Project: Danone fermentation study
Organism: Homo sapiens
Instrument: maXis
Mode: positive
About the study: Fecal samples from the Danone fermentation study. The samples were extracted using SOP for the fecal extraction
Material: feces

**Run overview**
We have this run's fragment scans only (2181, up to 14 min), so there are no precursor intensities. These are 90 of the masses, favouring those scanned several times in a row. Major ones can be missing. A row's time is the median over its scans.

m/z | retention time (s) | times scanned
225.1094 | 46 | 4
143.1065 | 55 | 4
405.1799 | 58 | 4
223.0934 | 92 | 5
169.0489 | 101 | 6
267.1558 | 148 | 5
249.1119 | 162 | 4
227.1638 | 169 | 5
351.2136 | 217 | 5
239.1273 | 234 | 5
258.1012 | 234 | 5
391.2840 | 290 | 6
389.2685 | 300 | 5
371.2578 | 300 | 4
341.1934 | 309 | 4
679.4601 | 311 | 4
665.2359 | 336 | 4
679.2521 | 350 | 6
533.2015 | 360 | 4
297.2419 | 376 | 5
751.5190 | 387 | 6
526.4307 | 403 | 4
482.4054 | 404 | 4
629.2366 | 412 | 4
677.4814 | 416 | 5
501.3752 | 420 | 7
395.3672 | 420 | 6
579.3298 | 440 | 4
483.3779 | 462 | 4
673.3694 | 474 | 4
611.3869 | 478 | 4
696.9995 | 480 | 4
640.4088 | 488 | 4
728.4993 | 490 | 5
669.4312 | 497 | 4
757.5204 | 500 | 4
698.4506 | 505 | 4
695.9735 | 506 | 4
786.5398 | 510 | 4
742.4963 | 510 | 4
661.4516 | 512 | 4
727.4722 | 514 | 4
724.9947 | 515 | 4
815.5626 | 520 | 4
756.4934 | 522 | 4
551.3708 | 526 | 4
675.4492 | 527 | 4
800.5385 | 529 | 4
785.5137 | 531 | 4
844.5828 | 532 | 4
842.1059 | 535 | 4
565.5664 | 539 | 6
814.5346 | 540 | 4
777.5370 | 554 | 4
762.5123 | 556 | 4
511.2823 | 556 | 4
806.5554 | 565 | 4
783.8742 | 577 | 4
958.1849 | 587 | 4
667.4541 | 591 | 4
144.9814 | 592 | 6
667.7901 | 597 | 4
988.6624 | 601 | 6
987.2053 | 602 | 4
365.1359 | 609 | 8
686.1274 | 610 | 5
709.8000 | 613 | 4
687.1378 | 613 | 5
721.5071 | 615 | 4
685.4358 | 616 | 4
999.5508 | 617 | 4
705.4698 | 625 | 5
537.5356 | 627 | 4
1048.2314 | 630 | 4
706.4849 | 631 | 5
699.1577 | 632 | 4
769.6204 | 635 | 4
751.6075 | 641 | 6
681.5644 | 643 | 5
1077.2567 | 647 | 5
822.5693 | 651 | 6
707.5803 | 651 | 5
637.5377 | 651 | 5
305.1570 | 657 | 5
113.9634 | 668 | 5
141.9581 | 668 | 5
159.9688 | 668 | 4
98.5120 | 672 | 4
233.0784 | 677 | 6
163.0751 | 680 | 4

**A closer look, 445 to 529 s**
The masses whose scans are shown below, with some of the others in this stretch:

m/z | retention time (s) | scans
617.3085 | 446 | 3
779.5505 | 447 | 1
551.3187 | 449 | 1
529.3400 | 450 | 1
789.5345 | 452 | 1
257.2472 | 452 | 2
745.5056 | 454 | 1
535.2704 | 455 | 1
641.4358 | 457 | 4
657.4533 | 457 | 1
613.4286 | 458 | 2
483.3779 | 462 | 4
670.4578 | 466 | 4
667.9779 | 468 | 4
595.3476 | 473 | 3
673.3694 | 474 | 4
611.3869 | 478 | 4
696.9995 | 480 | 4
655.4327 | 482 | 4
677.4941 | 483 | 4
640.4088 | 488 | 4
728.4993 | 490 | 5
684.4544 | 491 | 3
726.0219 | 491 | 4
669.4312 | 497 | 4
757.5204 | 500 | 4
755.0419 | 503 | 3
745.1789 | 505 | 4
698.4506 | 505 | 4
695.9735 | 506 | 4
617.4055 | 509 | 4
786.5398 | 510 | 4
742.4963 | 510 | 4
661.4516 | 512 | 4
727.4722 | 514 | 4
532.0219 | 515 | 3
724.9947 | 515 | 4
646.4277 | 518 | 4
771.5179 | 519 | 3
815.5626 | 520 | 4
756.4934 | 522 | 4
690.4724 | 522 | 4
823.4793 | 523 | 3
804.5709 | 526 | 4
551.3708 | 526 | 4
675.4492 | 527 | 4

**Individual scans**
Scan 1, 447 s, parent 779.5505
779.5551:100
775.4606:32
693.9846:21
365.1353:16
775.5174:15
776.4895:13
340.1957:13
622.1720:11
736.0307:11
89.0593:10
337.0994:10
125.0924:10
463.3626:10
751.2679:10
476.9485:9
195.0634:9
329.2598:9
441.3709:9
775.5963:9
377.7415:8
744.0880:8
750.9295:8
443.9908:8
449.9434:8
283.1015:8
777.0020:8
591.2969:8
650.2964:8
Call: Fragments with one fitting formula: 89.0593 C4H9O2+. Possible markers: 89.0593 (polyethylene glycol unit). No confident formula. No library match.

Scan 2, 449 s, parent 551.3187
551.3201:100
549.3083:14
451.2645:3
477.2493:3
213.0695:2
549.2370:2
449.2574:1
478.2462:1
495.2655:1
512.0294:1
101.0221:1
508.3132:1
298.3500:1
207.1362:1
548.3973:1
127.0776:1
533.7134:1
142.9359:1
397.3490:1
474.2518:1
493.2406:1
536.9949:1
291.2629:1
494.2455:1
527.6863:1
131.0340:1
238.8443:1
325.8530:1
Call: Ion formula probably C28H48NaO9+. Another ion of the same compound would help confirm this.

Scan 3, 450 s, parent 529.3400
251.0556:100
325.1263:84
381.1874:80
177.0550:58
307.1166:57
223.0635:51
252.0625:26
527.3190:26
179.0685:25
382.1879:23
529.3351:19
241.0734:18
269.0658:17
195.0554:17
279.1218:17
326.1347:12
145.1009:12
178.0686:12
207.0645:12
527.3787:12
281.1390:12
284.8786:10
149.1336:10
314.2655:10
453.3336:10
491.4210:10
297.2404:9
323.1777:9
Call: Ion formula probably C28H49O9+. Some main peaks are unassigned, so the spectrum may be mixed.

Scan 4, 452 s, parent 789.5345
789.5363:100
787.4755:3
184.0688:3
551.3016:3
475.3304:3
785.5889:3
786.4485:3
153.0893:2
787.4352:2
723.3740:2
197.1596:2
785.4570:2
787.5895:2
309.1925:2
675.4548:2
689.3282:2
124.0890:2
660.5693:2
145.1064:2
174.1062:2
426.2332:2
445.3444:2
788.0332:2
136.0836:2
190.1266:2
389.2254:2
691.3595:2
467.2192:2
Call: Ion formula C40H78NaO13+; adduct and structure open. Another ion of the same compound would help confirm this.

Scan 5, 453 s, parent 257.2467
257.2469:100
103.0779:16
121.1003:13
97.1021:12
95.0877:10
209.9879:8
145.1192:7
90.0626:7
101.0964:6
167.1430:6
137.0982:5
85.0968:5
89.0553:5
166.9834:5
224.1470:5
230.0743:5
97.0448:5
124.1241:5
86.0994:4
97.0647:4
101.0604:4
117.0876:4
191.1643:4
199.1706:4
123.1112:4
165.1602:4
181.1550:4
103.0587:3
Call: C16H33O2+; most likely C16H32O2 as [M+H]+. No structure assigned.

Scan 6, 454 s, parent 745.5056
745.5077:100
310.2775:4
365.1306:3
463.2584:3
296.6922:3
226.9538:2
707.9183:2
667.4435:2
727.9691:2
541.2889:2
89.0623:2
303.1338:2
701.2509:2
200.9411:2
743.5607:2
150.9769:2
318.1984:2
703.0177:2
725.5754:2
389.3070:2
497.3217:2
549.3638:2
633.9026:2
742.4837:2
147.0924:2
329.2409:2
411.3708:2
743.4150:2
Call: Ion formula probably C38H74NaO12+. This scan alone may not settle the call.

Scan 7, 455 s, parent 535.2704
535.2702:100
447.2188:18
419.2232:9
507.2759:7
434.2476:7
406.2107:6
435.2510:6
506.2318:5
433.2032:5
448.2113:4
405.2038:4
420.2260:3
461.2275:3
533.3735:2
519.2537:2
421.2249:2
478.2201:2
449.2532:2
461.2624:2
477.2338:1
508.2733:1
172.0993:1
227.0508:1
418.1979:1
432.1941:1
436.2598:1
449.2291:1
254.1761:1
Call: Ion formula probably C33H35N4O3+. Estimated probability 0.57.
Assigned peaks:
- 535.2702 precursor
- 519.2537 C33H33N3O3+•
- 507.2759 C32H35N4O2+
- 506.2318 C31H30N4O3+•
- 448.2113 C30H28N2O2+•
- 434.2476 C31H32NO+
- 432.1941 C30H26NO2+
- 419.2232 C28H27N4+
- 406.2107 C24H28N3O3+
- 405.2038 C24H27N3O3+•
- 254.1761 C14H24NO3+

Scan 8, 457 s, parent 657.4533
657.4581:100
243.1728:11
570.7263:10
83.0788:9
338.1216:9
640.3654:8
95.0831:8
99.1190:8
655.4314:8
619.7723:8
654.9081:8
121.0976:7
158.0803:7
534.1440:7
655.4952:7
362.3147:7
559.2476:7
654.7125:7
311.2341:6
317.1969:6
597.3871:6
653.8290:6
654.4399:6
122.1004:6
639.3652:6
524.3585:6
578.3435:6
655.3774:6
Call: Ion formula C34H66NaO10+; adduct and structure open. Another ion of the same compound would help confirm this.

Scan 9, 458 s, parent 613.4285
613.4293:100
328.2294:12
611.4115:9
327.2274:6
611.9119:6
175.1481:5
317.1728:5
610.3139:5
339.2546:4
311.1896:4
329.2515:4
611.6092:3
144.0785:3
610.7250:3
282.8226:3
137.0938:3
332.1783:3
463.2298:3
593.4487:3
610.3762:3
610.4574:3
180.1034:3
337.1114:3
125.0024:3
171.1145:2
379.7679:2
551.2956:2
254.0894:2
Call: Ion formula C32H62NaO9+; adduct and structure open. Another ion of the same compound would help confirm this.

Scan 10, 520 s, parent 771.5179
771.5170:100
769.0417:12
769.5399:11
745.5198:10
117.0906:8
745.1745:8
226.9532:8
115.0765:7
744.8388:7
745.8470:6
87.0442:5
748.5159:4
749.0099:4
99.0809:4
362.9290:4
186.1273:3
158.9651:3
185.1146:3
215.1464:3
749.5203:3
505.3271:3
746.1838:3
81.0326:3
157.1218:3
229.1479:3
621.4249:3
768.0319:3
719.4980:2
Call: Fragments with one fitting formula: 99.0809 C6H11O+, 87.0442 C4H7O2+. No confident formula. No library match.

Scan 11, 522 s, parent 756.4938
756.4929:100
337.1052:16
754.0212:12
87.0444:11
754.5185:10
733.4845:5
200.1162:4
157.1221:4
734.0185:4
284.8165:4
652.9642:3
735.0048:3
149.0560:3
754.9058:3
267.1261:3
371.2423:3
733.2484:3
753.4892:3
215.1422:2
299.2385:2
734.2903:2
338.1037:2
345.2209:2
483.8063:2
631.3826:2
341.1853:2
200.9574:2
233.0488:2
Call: Ion formula probably C40H70NO12+. This scan alone may not settle the call.

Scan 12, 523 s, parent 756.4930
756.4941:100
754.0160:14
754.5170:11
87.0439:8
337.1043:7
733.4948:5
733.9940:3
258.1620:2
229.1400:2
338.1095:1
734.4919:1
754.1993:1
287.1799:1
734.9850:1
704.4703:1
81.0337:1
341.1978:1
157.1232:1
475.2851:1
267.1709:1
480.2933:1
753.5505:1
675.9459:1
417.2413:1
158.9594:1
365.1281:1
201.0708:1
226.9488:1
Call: Fragments with one fitting formula: 87.0439 C4H7O2+, 81.0337 C5H5O+. No confident formula. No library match.

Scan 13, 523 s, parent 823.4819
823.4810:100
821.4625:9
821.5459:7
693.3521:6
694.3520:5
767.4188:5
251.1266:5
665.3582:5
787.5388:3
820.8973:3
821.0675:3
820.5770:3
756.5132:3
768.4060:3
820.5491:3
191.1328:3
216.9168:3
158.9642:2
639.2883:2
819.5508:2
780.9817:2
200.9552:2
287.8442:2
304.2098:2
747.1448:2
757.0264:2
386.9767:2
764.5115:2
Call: Ion formula C42H72NaO14+; adduct and structure open. This scan alone may not settle the call.

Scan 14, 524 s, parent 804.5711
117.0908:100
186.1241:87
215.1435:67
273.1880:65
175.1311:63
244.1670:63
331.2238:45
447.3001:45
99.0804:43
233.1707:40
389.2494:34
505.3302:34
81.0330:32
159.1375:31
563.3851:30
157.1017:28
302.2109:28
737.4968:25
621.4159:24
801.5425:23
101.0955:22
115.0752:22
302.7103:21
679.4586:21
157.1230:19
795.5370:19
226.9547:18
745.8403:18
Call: Fragments with one fitting formula: 157.1230 C9H17O2+, 157.1017 C12H13+, 99.0804 C6H11O+. No confident formula. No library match.

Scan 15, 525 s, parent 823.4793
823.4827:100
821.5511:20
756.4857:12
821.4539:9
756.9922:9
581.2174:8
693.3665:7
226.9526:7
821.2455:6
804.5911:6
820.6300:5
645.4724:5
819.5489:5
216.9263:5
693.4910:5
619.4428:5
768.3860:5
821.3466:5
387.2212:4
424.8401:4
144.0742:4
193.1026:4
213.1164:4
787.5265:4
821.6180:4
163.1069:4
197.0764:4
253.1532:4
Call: Ion formula C42H72NaO14+; adduct and structure open. This scan alone may not settle the call.

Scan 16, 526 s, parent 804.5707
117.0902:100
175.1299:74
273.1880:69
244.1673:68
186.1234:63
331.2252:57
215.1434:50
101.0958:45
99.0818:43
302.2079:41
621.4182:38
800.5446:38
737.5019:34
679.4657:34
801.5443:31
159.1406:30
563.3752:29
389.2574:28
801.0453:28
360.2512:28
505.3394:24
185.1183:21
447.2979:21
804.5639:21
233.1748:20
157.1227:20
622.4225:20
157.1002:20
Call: Fragments with one fitting formula: 157.1227 C9H17O2+, 157.1002 C12H13+. No confident formula. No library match.

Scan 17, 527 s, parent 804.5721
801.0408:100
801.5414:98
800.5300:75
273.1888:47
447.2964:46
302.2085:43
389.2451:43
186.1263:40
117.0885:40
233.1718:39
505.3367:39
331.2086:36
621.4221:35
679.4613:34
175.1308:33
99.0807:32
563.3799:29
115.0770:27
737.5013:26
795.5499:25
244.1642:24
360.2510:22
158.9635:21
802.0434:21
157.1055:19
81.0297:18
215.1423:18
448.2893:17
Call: Fragments with one fitting formula: 99.0807 C6H11O+. No confident formula. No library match.

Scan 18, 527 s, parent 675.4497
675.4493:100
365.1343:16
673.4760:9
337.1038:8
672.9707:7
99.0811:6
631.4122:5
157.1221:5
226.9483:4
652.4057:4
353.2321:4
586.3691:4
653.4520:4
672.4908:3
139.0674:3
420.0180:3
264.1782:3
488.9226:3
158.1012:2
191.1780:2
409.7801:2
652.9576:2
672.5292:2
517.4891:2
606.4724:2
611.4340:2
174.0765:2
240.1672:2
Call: Precursor loses CH2O2 + H2O to 611.4340. Fragments with one fitting formula: 99.0811 C6H11O+. No confident formula. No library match.

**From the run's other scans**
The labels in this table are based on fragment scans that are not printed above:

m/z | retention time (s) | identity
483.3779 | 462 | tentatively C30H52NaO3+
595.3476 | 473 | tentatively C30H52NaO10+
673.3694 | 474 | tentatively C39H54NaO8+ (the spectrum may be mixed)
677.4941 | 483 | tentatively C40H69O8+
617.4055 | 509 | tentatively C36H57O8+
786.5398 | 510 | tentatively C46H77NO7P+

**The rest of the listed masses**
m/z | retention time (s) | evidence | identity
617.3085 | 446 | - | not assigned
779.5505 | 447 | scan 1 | not assigned
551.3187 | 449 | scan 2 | tentatively C28H48NaO9+
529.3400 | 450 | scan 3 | tentatively C28H49O9+ (the spectrum may be mixed)
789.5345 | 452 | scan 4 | probably C40H78NaO13+
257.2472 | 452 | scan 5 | probably C16H32O2 [M+H]+
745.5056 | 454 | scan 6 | tentatively C38H74NaO12+
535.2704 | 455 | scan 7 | tentatively C33H35N4O3+
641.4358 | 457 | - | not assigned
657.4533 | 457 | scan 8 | probably C34H66NaO10+
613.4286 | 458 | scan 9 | probably C32H62NaO9+
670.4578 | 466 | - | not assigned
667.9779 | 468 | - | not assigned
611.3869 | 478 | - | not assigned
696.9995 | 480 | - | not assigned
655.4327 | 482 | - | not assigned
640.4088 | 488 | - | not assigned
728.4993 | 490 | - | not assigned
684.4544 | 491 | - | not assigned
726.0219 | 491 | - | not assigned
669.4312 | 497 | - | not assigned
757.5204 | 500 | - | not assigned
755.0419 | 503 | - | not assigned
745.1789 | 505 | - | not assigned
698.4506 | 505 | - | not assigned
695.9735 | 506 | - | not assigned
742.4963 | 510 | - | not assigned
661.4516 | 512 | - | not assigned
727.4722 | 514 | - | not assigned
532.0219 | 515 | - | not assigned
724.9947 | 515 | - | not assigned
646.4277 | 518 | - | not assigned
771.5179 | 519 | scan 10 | not assigned
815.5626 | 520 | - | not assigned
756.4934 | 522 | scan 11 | tentatively C40H70NO12+
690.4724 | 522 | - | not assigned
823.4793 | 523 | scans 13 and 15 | probably C42H72NaO14+
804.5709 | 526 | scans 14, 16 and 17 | not assigned
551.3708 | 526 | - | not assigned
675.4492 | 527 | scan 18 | not assigned